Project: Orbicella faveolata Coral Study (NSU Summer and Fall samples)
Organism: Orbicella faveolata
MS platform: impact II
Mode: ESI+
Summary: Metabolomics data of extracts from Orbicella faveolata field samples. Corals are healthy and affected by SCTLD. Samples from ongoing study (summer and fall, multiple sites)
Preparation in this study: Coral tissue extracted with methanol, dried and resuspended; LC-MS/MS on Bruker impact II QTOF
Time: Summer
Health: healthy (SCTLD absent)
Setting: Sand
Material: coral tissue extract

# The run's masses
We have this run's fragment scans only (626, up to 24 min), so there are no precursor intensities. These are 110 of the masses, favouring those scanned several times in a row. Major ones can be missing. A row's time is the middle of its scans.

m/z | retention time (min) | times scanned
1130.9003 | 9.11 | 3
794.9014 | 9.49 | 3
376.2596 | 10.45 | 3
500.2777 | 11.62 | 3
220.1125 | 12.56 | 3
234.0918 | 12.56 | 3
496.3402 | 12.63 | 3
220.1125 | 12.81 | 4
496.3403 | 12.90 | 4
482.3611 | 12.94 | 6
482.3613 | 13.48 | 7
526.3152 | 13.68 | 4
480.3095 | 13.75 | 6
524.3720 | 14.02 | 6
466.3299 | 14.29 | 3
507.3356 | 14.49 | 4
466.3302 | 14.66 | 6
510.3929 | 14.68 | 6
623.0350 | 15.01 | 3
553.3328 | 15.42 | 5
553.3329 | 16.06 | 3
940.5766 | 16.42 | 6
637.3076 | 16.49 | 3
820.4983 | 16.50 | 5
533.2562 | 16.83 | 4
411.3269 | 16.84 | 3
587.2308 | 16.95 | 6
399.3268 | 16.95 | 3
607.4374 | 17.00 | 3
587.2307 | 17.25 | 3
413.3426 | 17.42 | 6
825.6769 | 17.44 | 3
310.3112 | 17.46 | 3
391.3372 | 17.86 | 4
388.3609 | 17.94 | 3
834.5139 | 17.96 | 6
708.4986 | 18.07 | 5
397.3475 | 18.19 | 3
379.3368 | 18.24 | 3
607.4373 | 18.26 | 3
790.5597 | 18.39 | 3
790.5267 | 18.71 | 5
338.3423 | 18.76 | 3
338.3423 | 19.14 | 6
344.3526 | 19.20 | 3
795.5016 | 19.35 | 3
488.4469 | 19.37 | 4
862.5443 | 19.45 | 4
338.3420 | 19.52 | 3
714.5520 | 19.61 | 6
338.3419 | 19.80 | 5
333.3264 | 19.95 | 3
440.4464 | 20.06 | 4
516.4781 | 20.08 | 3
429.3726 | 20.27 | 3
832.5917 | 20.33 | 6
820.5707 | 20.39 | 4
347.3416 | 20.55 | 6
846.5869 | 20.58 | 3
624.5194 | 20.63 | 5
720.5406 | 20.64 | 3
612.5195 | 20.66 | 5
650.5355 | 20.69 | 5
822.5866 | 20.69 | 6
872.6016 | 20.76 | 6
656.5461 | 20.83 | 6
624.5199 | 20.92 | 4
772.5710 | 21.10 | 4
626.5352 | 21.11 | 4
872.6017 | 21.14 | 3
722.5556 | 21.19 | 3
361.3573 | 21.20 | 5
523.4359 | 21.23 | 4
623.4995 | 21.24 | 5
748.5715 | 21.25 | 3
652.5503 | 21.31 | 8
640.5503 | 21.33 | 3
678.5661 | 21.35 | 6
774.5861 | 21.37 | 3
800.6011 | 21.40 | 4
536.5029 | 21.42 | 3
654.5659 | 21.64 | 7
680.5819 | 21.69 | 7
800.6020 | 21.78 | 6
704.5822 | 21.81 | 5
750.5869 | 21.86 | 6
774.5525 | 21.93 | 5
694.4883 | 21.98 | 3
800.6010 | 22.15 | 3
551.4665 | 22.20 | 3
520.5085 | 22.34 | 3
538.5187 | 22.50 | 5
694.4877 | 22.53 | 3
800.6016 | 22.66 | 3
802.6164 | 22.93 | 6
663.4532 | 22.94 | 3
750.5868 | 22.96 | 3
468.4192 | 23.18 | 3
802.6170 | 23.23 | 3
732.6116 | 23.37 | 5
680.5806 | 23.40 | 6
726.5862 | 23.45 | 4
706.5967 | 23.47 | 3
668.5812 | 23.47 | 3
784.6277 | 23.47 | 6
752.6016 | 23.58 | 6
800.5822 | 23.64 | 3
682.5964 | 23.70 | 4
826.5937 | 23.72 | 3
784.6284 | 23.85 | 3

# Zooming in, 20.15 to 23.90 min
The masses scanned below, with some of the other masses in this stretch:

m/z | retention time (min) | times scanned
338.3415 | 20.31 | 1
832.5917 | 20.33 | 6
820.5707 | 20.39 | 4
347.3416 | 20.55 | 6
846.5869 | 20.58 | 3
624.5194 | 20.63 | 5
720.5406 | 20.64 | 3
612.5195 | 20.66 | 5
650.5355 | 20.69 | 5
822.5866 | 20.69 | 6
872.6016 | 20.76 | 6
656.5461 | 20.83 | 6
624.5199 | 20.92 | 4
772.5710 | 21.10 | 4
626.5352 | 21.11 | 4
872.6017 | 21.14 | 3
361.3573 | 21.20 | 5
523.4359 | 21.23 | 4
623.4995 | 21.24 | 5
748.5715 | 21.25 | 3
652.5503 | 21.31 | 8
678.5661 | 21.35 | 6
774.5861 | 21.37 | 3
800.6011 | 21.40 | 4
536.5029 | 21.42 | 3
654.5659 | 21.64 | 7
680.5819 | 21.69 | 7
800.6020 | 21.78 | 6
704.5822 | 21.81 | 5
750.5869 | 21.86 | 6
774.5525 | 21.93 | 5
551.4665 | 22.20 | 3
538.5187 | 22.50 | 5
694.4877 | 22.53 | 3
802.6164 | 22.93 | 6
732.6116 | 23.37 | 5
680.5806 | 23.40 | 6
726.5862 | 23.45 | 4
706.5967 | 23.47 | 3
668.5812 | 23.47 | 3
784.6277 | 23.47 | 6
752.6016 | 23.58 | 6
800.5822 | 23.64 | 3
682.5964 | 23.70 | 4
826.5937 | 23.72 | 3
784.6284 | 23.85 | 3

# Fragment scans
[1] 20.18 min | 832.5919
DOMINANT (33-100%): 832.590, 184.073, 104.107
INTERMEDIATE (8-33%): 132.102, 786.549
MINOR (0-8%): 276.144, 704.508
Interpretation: Mass differences fit C2H6O to 786.549. Fragments with one fitting formula: 104.107 C5H14NO+. Possible markers: 104.107 (choline). Formula: undetermined. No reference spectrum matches.

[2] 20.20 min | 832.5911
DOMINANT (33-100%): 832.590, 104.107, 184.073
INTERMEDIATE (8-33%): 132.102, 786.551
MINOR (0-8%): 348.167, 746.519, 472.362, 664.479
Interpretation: Mass differences fit C2H6O to 786.551. Fragments with one fitting formula: 104.107 C5H14NO+. Possible markers: 104.107 (choline). Formula: undetermined. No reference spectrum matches.

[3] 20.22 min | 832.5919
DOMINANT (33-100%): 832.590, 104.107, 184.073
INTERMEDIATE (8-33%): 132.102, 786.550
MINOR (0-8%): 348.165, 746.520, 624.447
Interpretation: Mass differences fit C2H6O to 786.550. Fragments with one fitting formula: 104.107 C5H14NO+. Possible markers: 104.107 (choline). Formula: undetermined. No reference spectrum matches.

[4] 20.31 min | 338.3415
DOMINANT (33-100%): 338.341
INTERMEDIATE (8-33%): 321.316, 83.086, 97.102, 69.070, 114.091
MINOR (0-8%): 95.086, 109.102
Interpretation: Likely formula C22H43NO ([M+H]+, ion C22H44NO+).
Assigned peaks: 338.341 = C22H44NO+ (precursor) | 321.316 = C22H41O+ (NH3 lost) | 114.091 = C6H12NO+ | 109.102 = C8H13+ | 97.102 = C7H13+ | 95.086 = C7H11+ | 83.086 = C6H11+ | 69.070 = C5H9+

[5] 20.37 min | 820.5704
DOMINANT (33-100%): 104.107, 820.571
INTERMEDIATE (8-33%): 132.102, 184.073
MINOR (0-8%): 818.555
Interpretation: Tentative composition C50H78NO8+.
Assigned peaks: 820.571 = C50H78NO8+ (precursor) | 132.102 = C6H14NO2+ | 104.107 = C5H14NO+

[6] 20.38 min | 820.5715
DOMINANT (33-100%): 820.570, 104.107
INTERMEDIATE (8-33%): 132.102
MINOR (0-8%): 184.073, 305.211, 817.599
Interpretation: Tentative composition C50H78NO8+.
Assigned peaks: 820.570 = C50H78NO8+ (precursor) | 305.211 = C19H29O3+ | 132.102 = C6H14NO2+ | 104.107 = C5H14NO+

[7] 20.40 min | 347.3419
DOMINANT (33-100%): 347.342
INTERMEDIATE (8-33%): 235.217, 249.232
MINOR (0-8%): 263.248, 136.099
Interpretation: Tentative composition C23H43N2+. A better scan would help confirm this.
Assigned peaks: 347.342 = C23H43N2+ (precursor) | 263.248 = C17H31N2+ (C6H12 lost) | 249.232 = C16H29N2+ (C7H14 lost) | 235.217 = C15H27N2+ | 136.099 = C8H12N2+•

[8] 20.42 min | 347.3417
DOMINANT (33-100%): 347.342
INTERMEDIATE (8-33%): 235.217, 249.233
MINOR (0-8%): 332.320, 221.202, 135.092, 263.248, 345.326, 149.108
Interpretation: Tentative composition C23H43N2+. A better scan would help confirm this.
Assigned peaks: 347.342 = C23H43N2+ (precursor) | 332.320 = C22H40N2+• | 263.248 = C17H31N2+ (C6H12 lost) | 249.233 = C16H29N2+ (C7H14 lost) | 235.217 = C15H27N2+ | 221.202 = C14H25N2+ | 149.108 = C9H13N2+ | 135.092 = C8H11N2+

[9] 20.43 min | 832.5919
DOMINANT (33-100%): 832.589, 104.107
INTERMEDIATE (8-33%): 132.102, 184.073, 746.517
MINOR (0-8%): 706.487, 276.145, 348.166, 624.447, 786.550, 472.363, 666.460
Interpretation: Mass differences fit C2H6O to 786.550. Fragments with one fitting formula: 104.107 C5H14NO+. Possible markers: 104.107 (choline). Formula: undetermined. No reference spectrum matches.

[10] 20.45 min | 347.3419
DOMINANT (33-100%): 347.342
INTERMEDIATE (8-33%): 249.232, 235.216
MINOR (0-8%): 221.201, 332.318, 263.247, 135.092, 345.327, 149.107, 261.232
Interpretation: Tentative composition C23H43N2+.
Assigned peaks: 347.342 = C23H43N2+ (precursor) | 332.318 = C22H40N2+• | 263.247 = C17H31N2+ (C6H12 lost) | 261.232 = C17H29N2+ (C6H14 lost) | 249.232 = C16H29N2+ (C7H14 lost) | 235.216 = C15H27N2+ | 221.201 = C14H25N2+ | 149.107 = C9H13N2+ | 135.092 = C8H11N2+

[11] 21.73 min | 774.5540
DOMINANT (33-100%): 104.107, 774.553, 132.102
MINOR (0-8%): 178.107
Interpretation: Tentative composition C45H76NO9+.
Assigned peaks: 774.553 = C45H76NO9+ (precursor) | 132.102 = C6H14NO2+ | 104.107 = C5H14NO+

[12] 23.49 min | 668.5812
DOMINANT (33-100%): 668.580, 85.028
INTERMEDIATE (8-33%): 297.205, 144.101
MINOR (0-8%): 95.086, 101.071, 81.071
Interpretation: Tentative formulas, best first: C40H78NO6+, score 0.82. If C40H78NO6+: assigned ions: 297.205 C17H29O4+, 95.086 C7H11+, 85.028 C4H5O2+, 81.071 C6H9+. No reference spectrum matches.

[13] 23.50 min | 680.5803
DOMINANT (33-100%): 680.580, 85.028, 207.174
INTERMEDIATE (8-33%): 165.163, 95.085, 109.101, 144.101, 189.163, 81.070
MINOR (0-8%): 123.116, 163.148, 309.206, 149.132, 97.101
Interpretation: Fragments with one fitting formula: 109.101 C8H13+, 97.101 C7H13+, 95.085 C7H11+, 85.028 C4H5O2+, 81.070 C6H9+. Tentative formulas, best first: C41H78NO6+, score 0.45. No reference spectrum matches.

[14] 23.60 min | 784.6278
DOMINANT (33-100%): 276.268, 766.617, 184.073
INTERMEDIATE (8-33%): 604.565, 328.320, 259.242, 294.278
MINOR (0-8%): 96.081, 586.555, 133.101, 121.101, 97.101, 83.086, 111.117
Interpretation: Mass differences fit H2O to 766.617, C6H12O6 to 604.565. Fragments with one fitting formula: 96.081 C6H10N+. Formula: undetermined. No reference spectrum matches.

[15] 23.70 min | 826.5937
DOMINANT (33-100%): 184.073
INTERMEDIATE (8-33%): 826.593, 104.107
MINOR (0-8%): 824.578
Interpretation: Likely formula C46H84NO9P ([M+H]+, ion C46H85NO9P+). Class: Glycerophospholipids.
Assigned peaks: 826.593 = C46H85NO9P+ (precursor) | 184.073 = C5H15NO4P+ | 104.107 = C5H14NO+

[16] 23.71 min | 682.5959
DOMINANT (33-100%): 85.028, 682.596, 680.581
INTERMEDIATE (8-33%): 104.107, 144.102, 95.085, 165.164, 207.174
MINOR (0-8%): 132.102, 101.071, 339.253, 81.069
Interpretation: Tentative formulas, best first: C41H80NO6+, score 0.54. If C41H80NO6+: fragments: 339.253 C20H35O4+, 207.174 C14H23O+, 165.164 C12H21+, 95.085 C7H11+, 85.028 C4H5O2+, 81.069 C6H9+. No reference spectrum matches.

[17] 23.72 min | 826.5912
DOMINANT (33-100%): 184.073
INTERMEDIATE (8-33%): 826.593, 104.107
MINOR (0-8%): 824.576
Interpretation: Likely formula C46H84NO9P ([M+H]+, ion C46H85NO9P+). Class: Glycerophospholipids. A better scan would help confirm this.
Assigned peaks: 826.593 = C46H85NO9P+ (precursor) | 184.073 = C5H15NO4P+ | 104.107 = C5H14NO+

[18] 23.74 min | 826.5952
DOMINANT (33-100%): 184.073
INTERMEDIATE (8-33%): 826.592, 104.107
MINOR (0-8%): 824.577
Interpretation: Likely formula C46H84NO9P ([M+H]+, ion C46H85NO9P+). Class: Glycerophospholipids. A better scan would help confirm this.
Assigned peaks: 826.592 = C46H85NO9P+ (precursor) | 184.073 = C5H15NO4P+ | 104.107 = C5H14NO+

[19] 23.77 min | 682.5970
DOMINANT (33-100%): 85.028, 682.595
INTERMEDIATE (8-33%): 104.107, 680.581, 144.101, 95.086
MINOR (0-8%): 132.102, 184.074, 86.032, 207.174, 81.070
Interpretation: Tentative formulas, best first: C41H80NO6+, score 0.81. If C41H80NO6+: peaks explained: 207.174 C14H23O+, 95.086 C7H11+, 85.028 C4H5O2+. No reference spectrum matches.

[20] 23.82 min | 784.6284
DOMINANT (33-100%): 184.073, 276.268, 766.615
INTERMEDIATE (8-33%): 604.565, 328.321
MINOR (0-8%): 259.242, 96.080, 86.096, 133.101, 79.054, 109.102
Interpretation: Mass differences fit H2O to 766.615, C6H12O6 to 604.565. Formula: undetermined. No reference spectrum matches.

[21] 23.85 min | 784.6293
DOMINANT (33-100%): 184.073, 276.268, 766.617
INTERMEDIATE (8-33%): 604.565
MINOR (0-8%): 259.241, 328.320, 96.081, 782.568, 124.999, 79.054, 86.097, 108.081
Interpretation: Mass differences fit H2O to 766.617, C6H12O6 to 604.565. Fragments with one fitting formula: 96.081 C6H10N+. Formula: undetermined. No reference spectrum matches.

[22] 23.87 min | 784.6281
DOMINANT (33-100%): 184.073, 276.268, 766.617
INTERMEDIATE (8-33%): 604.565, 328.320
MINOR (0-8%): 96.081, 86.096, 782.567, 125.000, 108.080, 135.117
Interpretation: Mass differences fit H2O to 766.617, C6H12O6 to 604.565. Fragments with one fitting formula: 96.081 C6H10N+. Formula: undetermined. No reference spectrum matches.

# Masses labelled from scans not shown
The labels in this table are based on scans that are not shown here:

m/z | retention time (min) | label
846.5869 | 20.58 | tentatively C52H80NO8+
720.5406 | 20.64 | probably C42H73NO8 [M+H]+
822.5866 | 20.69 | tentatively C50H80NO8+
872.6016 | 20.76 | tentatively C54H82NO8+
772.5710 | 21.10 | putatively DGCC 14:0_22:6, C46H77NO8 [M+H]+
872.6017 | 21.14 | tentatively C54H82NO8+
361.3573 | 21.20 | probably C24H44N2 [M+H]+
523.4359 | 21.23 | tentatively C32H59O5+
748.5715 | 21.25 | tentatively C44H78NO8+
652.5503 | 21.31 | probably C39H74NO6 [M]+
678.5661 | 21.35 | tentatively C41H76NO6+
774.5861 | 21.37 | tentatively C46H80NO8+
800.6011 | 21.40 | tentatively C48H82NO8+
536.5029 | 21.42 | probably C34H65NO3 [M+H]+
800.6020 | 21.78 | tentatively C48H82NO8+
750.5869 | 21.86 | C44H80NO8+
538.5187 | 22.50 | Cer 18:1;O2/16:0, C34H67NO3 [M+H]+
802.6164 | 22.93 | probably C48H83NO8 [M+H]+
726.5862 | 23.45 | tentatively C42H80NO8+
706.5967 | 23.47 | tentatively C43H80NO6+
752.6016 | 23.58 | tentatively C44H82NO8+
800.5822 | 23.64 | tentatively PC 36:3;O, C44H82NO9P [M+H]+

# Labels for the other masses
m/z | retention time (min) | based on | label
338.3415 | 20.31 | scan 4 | probably C22H43NO [M+H]+
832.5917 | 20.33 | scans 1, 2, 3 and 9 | not assigned
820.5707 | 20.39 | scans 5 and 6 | tentatively C50H78NO8+
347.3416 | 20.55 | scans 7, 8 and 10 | tentatively C23H43N2+
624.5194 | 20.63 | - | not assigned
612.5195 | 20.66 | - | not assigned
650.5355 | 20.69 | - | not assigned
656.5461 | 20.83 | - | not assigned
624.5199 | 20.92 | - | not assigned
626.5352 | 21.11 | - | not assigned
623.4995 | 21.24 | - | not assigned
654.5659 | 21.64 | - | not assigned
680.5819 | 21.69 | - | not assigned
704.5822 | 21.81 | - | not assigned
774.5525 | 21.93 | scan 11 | tentatively C45H76NO9+
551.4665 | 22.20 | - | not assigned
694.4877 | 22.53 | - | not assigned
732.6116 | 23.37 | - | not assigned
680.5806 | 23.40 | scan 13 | not assigned
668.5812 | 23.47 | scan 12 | not assigned
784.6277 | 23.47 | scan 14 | not assigned
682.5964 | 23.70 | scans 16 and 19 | not assigned
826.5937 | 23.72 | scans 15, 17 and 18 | probably C46H84NO9P [M+H]+
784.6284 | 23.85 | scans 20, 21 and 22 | not assigned